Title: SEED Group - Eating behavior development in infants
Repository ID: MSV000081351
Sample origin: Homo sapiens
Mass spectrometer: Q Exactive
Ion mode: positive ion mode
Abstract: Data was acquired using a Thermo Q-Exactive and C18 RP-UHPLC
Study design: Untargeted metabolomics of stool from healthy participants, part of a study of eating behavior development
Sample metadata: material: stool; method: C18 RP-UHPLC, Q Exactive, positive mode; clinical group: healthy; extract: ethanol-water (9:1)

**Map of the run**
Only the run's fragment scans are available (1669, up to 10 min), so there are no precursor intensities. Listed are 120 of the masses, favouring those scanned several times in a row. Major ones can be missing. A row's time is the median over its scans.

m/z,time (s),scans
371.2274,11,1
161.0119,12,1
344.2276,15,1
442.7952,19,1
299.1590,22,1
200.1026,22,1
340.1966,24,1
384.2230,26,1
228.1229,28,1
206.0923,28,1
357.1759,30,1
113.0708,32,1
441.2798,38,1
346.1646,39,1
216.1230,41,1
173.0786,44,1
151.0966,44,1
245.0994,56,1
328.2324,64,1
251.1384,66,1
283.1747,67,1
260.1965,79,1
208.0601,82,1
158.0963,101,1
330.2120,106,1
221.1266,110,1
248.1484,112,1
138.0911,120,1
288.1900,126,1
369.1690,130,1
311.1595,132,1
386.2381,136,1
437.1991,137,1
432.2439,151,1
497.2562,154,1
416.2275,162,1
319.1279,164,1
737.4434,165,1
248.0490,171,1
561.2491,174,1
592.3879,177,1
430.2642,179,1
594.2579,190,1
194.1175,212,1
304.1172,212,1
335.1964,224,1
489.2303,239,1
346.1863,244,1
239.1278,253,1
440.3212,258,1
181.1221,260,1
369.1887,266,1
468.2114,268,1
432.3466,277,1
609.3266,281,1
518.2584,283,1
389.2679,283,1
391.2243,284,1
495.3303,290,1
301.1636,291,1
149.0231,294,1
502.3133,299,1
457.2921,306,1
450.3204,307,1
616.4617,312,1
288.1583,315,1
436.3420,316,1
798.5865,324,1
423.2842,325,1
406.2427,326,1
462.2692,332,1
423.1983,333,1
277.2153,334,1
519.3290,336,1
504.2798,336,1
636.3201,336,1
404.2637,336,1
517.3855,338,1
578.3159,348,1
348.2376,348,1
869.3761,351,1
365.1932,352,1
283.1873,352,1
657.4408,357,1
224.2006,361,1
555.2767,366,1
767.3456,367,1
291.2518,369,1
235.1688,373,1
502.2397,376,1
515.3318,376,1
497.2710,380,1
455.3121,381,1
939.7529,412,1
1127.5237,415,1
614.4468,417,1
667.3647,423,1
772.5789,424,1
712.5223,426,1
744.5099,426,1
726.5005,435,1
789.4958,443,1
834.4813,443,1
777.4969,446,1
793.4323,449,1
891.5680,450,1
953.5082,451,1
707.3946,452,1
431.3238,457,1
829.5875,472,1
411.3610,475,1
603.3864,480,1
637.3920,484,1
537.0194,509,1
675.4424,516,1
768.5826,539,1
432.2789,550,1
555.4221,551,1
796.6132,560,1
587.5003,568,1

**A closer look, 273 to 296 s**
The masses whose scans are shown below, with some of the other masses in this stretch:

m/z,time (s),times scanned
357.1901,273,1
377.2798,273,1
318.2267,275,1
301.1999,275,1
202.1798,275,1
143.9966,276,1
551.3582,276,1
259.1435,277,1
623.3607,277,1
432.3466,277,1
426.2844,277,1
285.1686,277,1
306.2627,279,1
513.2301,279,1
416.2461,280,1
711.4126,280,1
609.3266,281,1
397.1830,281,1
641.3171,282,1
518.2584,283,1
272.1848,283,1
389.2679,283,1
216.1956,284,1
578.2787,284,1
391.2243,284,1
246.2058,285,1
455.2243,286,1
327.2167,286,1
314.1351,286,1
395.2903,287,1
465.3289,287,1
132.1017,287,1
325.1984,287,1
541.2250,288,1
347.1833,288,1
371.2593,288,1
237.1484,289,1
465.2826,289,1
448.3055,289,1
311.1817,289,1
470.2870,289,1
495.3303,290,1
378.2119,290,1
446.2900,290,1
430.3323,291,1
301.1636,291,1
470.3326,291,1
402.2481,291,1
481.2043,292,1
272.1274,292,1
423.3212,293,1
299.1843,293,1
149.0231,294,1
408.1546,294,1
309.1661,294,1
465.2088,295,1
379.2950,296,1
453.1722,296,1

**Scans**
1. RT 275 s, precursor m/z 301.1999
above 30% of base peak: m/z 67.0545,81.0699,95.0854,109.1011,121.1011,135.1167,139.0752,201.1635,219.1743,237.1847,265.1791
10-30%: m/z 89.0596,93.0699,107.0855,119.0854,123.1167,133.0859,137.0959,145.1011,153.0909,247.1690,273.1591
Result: Ion C16H29O5+, likely [M+H]+ of C16H28O5; structure open.
Possible structures for C16H28O5 [M+H]+ (probability): O=C(O)CCCCCCCC(=O)CCCCCCC(=O)O (in silico), p=11%; none of these, p=89%
Peak assignments: 265.1791 = C16H25O3+ (2 H2O lost); 247.1690 = C16H23O2+ (3 H2O lost); 237.1847 = C15H25O2+ (CH2O2 + H2O lost); 219.1743 = C15H23O+; 201.1635 = C15H21+; 153.0909 = C9H13O2+; 145.1011 = C11H13+; 139.0752 = C8H11O2+; 137.0959 = C9H13O+; 135.1167 = C10H15+; 123.1167 = C9H15+; 121.1011 = C9H13+; 119.0854 = C9H11+; 109.1011 = C8H13+; 107.0855 = C8H11+; 95.0854 = C7H11+; 93.0699 = C7H9+; 89.0596 = C4H9O2+; 81.0699 = C6H9+; 67.0545 = C5H7+

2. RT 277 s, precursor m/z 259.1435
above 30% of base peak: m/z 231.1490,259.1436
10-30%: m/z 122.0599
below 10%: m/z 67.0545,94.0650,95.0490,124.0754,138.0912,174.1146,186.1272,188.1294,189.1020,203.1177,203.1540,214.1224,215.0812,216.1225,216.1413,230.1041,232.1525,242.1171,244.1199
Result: The ion is C15H19N2O2+.
Peak assignments: 259.1436 = C15H19N2O2+ precursor; 231.1490 = C14H19N2O+ (CO lost); 214.1224 = C14H16NO+ (CH3NO lost); 203.1540 = C13H19N2+ (C2O2 lost); 203.1177 = C12H15N2O+ (C3H4O lost); 189.1020 = C11H13N2O+ (C4H6O lost); 138.0912 = C8H12NO+; 122.0599 = C7H8NO+

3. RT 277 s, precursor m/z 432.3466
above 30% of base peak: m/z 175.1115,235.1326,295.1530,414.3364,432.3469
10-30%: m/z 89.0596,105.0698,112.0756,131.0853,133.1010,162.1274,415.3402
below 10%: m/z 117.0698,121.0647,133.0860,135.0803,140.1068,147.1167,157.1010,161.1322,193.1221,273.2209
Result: Ion C27H46NO3+, likely [M+H]+ of C27H45NO3; structure open. Class: Steroids and steroid derivatives.
Possible structures for C27H45NO3 [M+H]+ (probability): CC1CNC2C(C)C3C(CC4C5CCC6CC(O)CCC6(C)C5CCC43C)OC2(O)C1, p=28%; CC1CNC2(OC3CC4C5CCC6CC(O)CCC6(C)C5CCC4(C)C3C2C)C(O)C1, p=3%; none of these, p=69%
Peak assignments: 432.3469 = C27H46NO3+ precursor; 414.3364 = C27H44NO2+ (H2O lost); 273.2209 = C19H29O+; 235.1326 = C14H19O3+; 193.1221 = C12H17O2+; 175.1115 = C12H15O+; 162.1274 = C11H16N+; 161.1322 = C12H17+; 157.1010 = C12H13+; 147.1167 = C11H15+; 140.1068 = C8H14NO+; 135.0803 = C9H11O+; 131.0853 = C10H11+; 121.0647 = C8H9O+; 117.0698 = C9H9+; 112.0756 = C6H10NO+; 105.0698 = C8H9+

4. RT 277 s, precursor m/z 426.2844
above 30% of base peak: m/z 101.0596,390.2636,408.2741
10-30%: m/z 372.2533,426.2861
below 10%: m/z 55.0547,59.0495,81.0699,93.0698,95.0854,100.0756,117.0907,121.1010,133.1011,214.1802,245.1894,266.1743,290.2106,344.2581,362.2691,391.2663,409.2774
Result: Ion C23H40NO6+, likely [M+H]+ of C23H39NO6; structure open.
Peak assignments: 426.2861 = C23H40NO6+ precursor; 408.2741 = C23H38NO5+ (H2O lost); 390.2636 = C23H36NO4+ (2 H2O lost); 372.2533 = C23H34NO3+ (3 H2O lost); 362.2691 = C22H36NO3+ (CH2O2 + H2O lost); 344.2581 = C22H34NO2+; 290.2106 = C18H28NO2+; 266.1743 = C15H24NO3+; 101.0596 = C5H9O2+; 100.0756 = C5H10NO+; 81.0699 = C6H9+; 59.0495 = C3H7O+

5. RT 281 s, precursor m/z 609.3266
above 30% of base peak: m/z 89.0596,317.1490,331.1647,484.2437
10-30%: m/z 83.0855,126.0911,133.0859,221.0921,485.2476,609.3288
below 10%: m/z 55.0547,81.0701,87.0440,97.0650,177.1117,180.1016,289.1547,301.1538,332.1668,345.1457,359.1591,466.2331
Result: Ion C33H45N4O7+, likely [M+H]+ of C33H44N4O7; structure open.
Peak assignments: 609.3288 = C33H45N4O7+ precursor; 484.2437 = C26H34N3O6+; 466.2331 = C26H32N3O5+; 359.1591 = C19H23N2O5+; 345.1457 = C18H21N2O5+; 331.1647 = C18H23N2O4+; 317.1490 = C17H21N2O4+; 301.1538 = C17H21N2O3+; 289.1547 = C16H21N2O3+; 221.0921 = C11H13N2O3+; 180.1016 = C10H14NO2+; 126.0911 = C7H12NO+; 97.0650 = C6H9O+; 87.0440 = C4H7O2+; 83.0855 = C6H11+; 81.0701 = C6H9+; 55.0547 = C4H7+

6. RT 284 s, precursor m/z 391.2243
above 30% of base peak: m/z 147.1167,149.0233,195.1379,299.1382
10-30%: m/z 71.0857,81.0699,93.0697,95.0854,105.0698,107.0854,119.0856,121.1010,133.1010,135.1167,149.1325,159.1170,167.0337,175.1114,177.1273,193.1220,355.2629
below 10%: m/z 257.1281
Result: Ion formula probably C21H36KO4+.
Peak assignments: 195.1379 = C12H19O2+; 193.1220 = C12H17O2+; 177.1273 = C12H17O+; 175.1114 = C12H15O+; 159.1170 = C12H15+; 149.1325 = C11H17+; 147.1167 = C11H15+; 135.1167 = C10H15+; 121.1010 = C9H13+; 119.0856 = C9H11+; 107.0854 = C8H11+; 105.0698 = C8H9+; 95.0854 = C7H11+; 93.0697 = C7H9+; 81.0699 = C6H9+; 71.0857 = C5H11+

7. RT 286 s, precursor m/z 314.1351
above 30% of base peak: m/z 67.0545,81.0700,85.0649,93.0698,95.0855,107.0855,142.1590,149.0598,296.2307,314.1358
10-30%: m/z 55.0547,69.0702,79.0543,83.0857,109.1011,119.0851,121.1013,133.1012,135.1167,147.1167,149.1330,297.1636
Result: By mass alone: 149.1330 C11H17+, 147.1167 C11H15+, 142.1590 C9H20N+, 135.1167 C10H15+, 121.1013 C9H13+, 119.0851 C9H11+, 109.1011 C8H13+, 107.0855 C8H11+, 95.0855 C7H11+, 93.0698 C7H9+, 85.0649 C5H9O+, 83.0857 C6H11+, 81.0700 C6H9+, 79.0543 C6H7+, 69.0702 C5H9+, 67.0545 C5H7+, 55.0547 C4H7+. Ranked ion formulas (unconfirmed): C11H25NO7P+ 0.23.

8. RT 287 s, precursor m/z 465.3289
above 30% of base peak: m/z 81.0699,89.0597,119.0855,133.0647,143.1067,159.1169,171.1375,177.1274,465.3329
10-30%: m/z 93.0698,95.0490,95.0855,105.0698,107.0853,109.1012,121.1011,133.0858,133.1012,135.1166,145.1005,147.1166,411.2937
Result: By mass alone: 159.1169 C12H15+, 147.1166 C11H15+, 145.1005 C11H13+, 143.1067 C8H15O2+, 135.1166 C10H15+, 121.1011 C9H13+, 119.0855 C9H11+, 109.1012 C8H13+, 107.0853 C8H11+, 105.0698 C8H9+, 95.0855 C7H11+, 93.0698 C7H9+, 89.0597 C4H9O2+, 81.0699 C6H9+. Possible markers: 89.0597 (polyethylene glycol unit).

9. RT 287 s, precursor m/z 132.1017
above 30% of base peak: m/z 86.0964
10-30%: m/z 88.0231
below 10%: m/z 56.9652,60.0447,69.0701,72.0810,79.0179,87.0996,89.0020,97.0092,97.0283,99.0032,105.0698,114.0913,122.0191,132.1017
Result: [M+H]+ of C6H13NO2; a weak lead is Leucine, CC(C)CC(N)C(=O)O or something close to it. Class: Carboxylic acids and derivatives.
Peak assignments: 132.1017 = C6H14NO2+ precursor; 86.0964 = C5H12N+ (CH2O2 lost); 69.0701 = C5H9+ (CH5NO2 lost)

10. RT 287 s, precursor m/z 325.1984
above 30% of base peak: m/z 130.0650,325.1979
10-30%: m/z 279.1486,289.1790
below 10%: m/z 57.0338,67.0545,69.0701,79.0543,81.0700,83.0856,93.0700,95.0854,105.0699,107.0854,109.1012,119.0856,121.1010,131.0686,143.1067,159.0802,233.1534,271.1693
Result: Ion formula probably C16H30NaO5+. This scan alone may not settle the call.

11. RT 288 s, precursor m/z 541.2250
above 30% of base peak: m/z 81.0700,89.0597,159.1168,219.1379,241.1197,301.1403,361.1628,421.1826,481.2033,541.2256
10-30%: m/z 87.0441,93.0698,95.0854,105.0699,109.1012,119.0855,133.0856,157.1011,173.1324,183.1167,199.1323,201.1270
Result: Mass differences fit C2H4O2 to 481.2033, C6H12O6 to 361.1628. By mass alone: 173.1324 C13H17+, 159.1168 C12H15+, 157.1011 C12H13+, 119.0855 C9H11+, 109.1012 C8H13+, 105.0699 C8H9+, 95.0854 C7H11+, 93.0698 C7H9+, 89.0597 C4H9O2+, 87.0441 C4H7O2+, 81.0700 C6H9+. Possible markers: 89.0597 (polyethylene glycol unit).

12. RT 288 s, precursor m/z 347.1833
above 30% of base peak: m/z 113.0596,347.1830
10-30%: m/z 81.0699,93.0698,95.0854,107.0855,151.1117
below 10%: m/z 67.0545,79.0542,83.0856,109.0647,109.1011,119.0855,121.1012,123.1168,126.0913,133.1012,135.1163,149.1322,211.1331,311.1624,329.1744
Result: Ion formula probably C20H27O5+.
Peak assignments: 347.1830 = C20H27O5+ precursor; 329.1744 = C20H25O4+ (H2O lost); 311.1624 = C20H23O3+ (2 H2O lost); 211.1331 = C12H19O3+; 151.1117 = C10H15O+; 149.1322 = C11H17+; 135.1163 = C10H15+; 123.1168 = C9H15+; 121.1012 = C9H13+; 119.0855 = C9H11+; 113.0596 = C6H9O2+; 109.1011 = C8H13+; 109.0647 = C7H9O+; 107.0855 = C8H11+; 95.0854 = C7H11+; 93.0698 = C7H9+; 83.0856 = C6H11+; 81.0699 = C6H9+; 79.0542 = C6H7+; 67.0545 = C5H7+

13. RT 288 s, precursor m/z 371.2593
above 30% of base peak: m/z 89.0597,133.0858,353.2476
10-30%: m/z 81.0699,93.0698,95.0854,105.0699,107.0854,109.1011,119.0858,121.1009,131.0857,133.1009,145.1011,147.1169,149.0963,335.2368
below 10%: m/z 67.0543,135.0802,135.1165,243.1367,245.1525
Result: Ion C24H35O3+, likely [M+H-2H2O]+ of C24H38O5; structure open. Class: Steroids and steroid derivatives.
Peak assignments: 353.2476 = C24H33O2+ (H2O lost); 335.2368 = C24H31O+ (2 H2O lost); 245.1525 = C16H21O2+; 243.1367 = C16H19O2+; 149.0963 = C10H13O+; 147.1169 = C11H15+; 145.1011 = C11H13+; 135.1165 = C10H15+; 135.0802 = C9H11O+; 131.0857 = C10H11+; 121.1009 = C9H13+; 119.0858 = C9H11+; 109.1011 = C8H13+; 107.0854 = C8H11+; 105.0699 = C8H9+; 95.0854 = C7H11+; 93.0698 = C7H9+; 81.0699 = C6H9+; 67.0543 = C5H7+

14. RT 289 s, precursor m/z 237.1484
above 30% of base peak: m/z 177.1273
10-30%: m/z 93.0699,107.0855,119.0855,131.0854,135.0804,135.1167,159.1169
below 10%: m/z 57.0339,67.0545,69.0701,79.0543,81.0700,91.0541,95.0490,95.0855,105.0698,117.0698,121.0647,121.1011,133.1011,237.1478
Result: Ion C14H21O3+, likely [M+H]+ of C14H20O3; structure open.
Peak assignments: 237.1478 = C14H21O3+ precursor; 177.1273 = C12H17O+ (C2H4O2 lost); 159.1169 = C12H15+ (C2H6O3 lost); 135.1167 = C10H15+; 135.0804 = C9H11O+; 131.0854 = C10H11+; 121.1011 = C9H13+; 121.0647 = C8H9O+; 119.0855 = C9H11+; 117.0698 = C9H9+; 107.0855 = C8H11+; 105.0698 = C8H9+; 95.0855 = C7H11+; 93.0699 = C7H9+; 91.0541 = C7H7+; 81.0700 = C6H9+; 79.0543 = C6H7+; 69.0701 = C5H9+; 67.0545 = C5H7+; 57.0339 = C3H5O+

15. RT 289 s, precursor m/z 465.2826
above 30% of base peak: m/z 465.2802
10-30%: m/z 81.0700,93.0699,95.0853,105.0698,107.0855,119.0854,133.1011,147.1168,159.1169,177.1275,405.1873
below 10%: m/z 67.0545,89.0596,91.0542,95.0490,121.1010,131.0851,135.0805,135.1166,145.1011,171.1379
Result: By mass alone: 159.1169 C12H15+, 147.1168 C11H15+, 145.1011 C11H13+, 135.1166 C10H15+, 135.0805 C9H11O+, 131.0851 C10H11+, 121.1010 C9H13+, 119.0854 C9H11+, 107.0855 C8H11+, 105.0698 C8H9+, 95.0853 C7H11+, 93.0699 C7H9+, 91.0542 C7H7+, 89.0596 C4H9O2+, 81.0700 C6H9+, 67.0545 C5H7+. Possible markers: 91.0542 (benzyl or tropylium), 89.0596 (polyethylene glycol unit).

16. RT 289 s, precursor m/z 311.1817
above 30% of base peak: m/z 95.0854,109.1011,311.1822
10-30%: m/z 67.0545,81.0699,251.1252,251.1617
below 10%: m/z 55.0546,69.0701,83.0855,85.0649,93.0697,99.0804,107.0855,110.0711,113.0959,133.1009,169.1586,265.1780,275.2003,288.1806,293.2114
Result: Ion C15H28NaO5+, likely [M+Na]+ of C15H28O5; structure open. This scan alone may not settle the call.
Peak assignments: 311.1822 = C15H28NaO5+ precursor; 265.1780 = C14H26NaO3+ (CH2O2 lost); 251.1617 = C13H24NaO3+ (C2H4O2 lost); 251.1252 = C12H20NaO4+ (C3H8O lost); 169.1586 = C11H21O+; 113.0959 = C7H13O+; 109.1011 = C8H13+; 107.0855 = C8H11+; 99.0804 = C6H11O+; 95.0854 = C7H11+; 93.0697 = C7H9+; 85.0649 = C5H9O+; 83.0855 = C6H11+; 81.0699 = C6H9+; 69.0701 = C5H9+; 67.0545 = C5H7+; 55.0546 = C4H7+

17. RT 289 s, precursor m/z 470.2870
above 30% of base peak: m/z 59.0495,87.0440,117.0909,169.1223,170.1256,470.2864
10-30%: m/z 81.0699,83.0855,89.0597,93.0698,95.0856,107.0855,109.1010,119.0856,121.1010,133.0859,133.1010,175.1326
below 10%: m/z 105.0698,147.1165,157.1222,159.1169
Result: By mass alone: 159.1169 C12H15+, 147.1165 C11H15+, 121.1010 C9H13+, 119.0856 C9H11+, 109.1010 C8H13+, 107.0855 C8H11+, 105.0698 C8H9+, 95.0856 C7H11+, 93.0698 C7H9+, 89.0597 C4H9O2+, 87.0440 C4H7O2+, 83.0855 C6H11+, 81.0699 C6H9+, 59.0495 C3H7O+. Possible markers: 89.0597 (polyethylene glycol unit).

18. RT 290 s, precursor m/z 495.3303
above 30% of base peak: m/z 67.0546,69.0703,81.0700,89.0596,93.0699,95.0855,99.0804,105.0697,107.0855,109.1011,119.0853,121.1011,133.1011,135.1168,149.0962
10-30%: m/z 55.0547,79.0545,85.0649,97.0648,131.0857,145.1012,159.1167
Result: By mass alone: 159.1167 C12H15+, 149.0962 C10H13O+, 145.1012 C11H13+, 135.1168 C10H15+, 131.0857 C10H11+, 121.1011 C9H13+, 119.0853 C9H11+, 109.1011 C8H13+, 107.0855 C8H11+, 105.0697 C8H9+, 97.0648 C6H9O+, 95.0855 C7H11+, 93.0699 C7H9+, 89.0596 C4H9O2+, 85.0649 C5H9O+, 81.0700 C6H9+, 79.0545 C6H7+, 69.0703 C5H9+, 67.0546 C5H7+, 55.0547 C4H7+. Possible markers: 89.0596 (polyethylene glycol unit).

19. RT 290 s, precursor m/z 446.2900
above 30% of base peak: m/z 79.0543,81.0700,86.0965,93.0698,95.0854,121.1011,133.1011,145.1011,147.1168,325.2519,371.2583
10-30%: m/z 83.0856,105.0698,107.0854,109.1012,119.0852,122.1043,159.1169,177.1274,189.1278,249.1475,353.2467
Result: Ion C26H40NO5+, likely [M+H]+ of C26H39NO5; structure open.
Peak assignments: 371.2583 = C24H35O3+ (C2H5NO2 lost); 353.2467 = C24H33O2+ (C2H7NO3 lost); 325.2519 = C23H33O+; 249.1475 = C15H21O3+; 189.1278 = C13H17O+; 177.1274 = C12H17O+; 159.1169 = C12H15+; 147.1168 = C11H15+; 145.1011 = C11H13+; 121.1011 = C9H13+; 119.0852 = C9H11+; 109.1012 = C8H13+; 107.0854 = C8H11+; 105.0698 = C8H9+; 95.0854 = C7H11+; 93.0698 = C7H9+; 86.0965 = C5H12N+; 83.0856 = C6H11+; 81.0700 = C6H9+; 79.0543 = C6H7+

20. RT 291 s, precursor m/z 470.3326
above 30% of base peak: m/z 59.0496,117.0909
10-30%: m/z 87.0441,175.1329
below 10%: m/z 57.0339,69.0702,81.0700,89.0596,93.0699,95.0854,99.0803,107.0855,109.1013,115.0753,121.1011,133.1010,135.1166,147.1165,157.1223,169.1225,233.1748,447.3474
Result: Ion formula probably C22H48NO9+.
Peak assignments: 175.1329 = C9H19O3+; 157.1223 = C9H17O2+; 117.0909 = C6H13O2+; 95.0854 = C7H11+; 89.0596 = C4H9O2+; 87.0441 = C4H7O2+; 81.0700 = C6H9+; 59.0496 = C3H7O+; 57.0339 = C3H5O+

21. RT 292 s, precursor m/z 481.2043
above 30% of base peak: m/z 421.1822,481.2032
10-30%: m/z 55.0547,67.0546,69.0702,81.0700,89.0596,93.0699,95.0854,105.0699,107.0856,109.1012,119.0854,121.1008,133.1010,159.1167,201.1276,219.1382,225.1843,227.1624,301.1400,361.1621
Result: Mass differences fit C2H4O2 to 421.1822, C6H12O6 to 301.1400. By mass alone: 159.1167 C12H15+, 121.1008 C9H13+, 119.0854 C9H11+, 109.1012 C8H13+, 107.0856 C8H11+, 105.0699 C8H9+, 95.0854 C7H11+, 93.0699 C7H9+, 89.0596 C4H9O2+, 81.0700 C6H9+, 69.0702 C5H9+, 67.0546 C5H7+, 55.0547 C4H7+. Possible markers: 89.0596 (polyethylene glycol unit). Ranked ion formulas (unconfirmed): C19H33N2O12+ 0.17.

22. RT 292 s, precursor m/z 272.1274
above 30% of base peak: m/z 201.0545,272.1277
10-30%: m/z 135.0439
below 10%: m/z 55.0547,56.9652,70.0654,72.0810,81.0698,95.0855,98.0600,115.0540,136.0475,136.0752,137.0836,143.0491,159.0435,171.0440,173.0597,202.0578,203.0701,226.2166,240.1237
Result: Formula C16H17NO3, ion [M+H]+. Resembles Piperyline (c1cc(C=CC=CC(=O)N2CCCC2)cc2c1OCO2) but not peak for peak; possibly an isomer.
Peak assignments: 272.1277 = C16H18NO3+ precursor; 201.0545 = C12H9O3+ (C4H9N lost); 173.0597 = C11H9O2+ (C5H9NO lost); 171.0440 = C11H7O2+; 159.0435 = C10H7O2+; 143.0491 = C10H7O+; 136.0752 = C8H10NO+; 135.0439 = C8H7O2+; 115.0540 = C9H7+; 98.0600 = C5H8NO+

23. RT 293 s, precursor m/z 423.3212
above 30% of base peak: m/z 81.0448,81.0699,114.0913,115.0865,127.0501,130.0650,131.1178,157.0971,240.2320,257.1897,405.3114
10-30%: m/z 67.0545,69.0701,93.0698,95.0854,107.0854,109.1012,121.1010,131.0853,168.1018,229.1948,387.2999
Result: Ion C24H43N2O4+, likely [M+H]+ of C24H42N2O4; structure open.
Peak assignments: 405.3114 = C24H41N2O3+ (H2O lost); 387.2999 = C24H39N2O2+ (2 H2O lost); 240.2320 = C15H30NO+; 229.1948 = C17H25+; 168.1018 = C9H14NO2+; 157.0971 = C7H13N2O2+; 131.1178 = C6H15N2O+; 131.0853 = C10H11+; 130.0650 = C9H8N+; 127.0501 = C5H7N2O2+; 121.1010 = C9H13+; 115.0865 = C5H11N2O+; 114.0913 = C6H12NO+; 109.1012 = C8H13+; 107.0854 = C8H11+; 95.0854 = C7H11+; 93.0698 = C7H9+; 81.0699 = C6H9+; 81.0448 = C4H5N2+; 69.0701 = C5H9+; 67.0545 = C5H7+

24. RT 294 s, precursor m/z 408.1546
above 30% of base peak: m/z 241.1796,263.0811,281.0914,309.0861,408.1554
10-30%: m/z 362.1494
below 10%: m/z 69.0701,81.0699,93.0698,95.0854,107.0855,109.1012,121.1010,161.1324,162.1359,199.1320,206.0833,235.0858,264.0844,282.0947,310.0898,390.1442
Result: Ion C22H22N3O5+, likely [M+H]+ of C22H21N3O5; structure open.
Possible structures for C22H21N3O5 [M+H]+ (probability): CC(C)C(NC(=O)c1cc2c([nH]c3ccccc32)c(-c2ccc(CO)o2)n1)C(=O)O (in silico), p=23%; none of these, p=77%
Peak assignments: 408.1554 = C22H22N3O5+ precursor; 390.1442 = C22H20N3O4+ (H2O lost); 362.1494 = C21H20N3O3+ (CH2O2 lost); 309.0861 = C17H13N2O4+ (C5H9NO lost); 281.0914 = C16H13N2O3+; 263.0811 = C16H11N2O2+; 121.1010 = C9H13+

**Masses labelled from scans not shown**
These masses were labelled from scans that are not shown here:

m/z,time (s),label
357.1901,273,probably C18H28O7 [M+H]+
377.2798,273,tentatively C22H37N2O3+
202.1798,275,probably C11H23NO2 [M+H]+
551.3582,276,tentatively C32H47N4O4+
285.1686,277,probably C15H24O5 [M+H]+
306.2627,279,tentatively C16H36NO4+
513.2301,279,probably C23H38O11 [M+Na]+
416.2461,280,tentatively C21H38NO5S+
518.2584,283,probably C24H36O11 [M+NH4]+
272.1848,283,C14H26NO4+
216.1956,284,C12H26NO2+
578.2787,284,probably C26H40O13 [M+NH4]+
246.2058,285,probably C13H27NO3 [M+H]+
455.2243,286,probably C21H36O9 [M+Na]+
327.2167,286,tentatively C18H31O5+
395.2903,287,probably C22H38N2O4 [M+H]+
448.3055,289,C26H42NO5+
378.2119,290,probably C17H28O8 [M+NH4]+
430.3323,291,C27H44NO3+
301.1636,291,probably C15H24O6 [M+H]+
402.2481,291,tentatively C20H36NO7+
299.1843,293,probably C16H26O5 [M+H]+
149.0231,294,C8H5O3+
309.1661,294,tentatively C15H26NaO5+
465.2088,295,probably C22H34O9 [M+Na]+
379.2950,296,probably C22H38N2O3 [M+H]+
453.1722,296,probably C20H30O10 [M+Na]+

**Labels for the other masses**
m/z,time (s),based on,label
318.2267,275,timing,probably [M+NH4]+ of the molecule that gives 301.1999 (C16H28O5)
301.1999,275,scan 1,probably C16H28O5 [M+H]+
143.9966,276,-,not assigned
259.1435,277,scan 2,C15H19N2O2+
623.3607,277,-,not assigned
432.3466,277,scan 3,probably C27H45NO3 [M+H]+
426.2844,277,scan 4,probably C23H39NO6 [M+H]+
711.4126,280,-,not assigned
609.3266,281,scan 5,probably C33H44N4O7 [M+H]+
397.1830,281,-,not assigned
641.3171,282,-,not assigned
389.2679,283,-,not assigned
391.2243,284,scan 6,tentatively C21H36KO4+
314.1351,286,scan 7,not assigned
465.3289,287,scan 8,not assigned
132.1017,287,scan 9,"tentatively Leucine or an isomer, C6H13NO2 [M+H]+"
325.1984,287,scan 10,tentatively C16H30NaO5+
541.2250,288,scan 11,not assigned
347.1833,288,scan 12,tentatively C20H27O5+
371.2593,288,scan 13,probably C24H38O5 [M+H-2H2O]+
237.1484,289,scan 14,probably C14H20O3 [M+H]+
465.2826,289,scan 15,not assigned
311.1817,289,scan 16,probably C15H28O5 [M+Na]+
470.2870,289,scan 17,not assigned
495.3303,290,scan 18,not assigned
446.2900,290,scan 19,probably C26H39NO5 [M+H]+
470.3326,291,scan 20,tentatively C22H48NO9+
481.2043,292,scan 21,not assigned
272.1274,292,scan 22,"tentatively Piperyline or an isomer, C16H17NO3 [M+H]+"
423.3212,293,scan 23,probably C24H42N2O4 [M+H]+
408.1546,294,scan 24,probably C22H21N3O5 [M+H]+

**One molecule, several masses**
- At 275 s, 2 masses probably come from one molecule, C16H28O5: 301.1999 [M+H]+ and 318.2267 [M+NH4]+.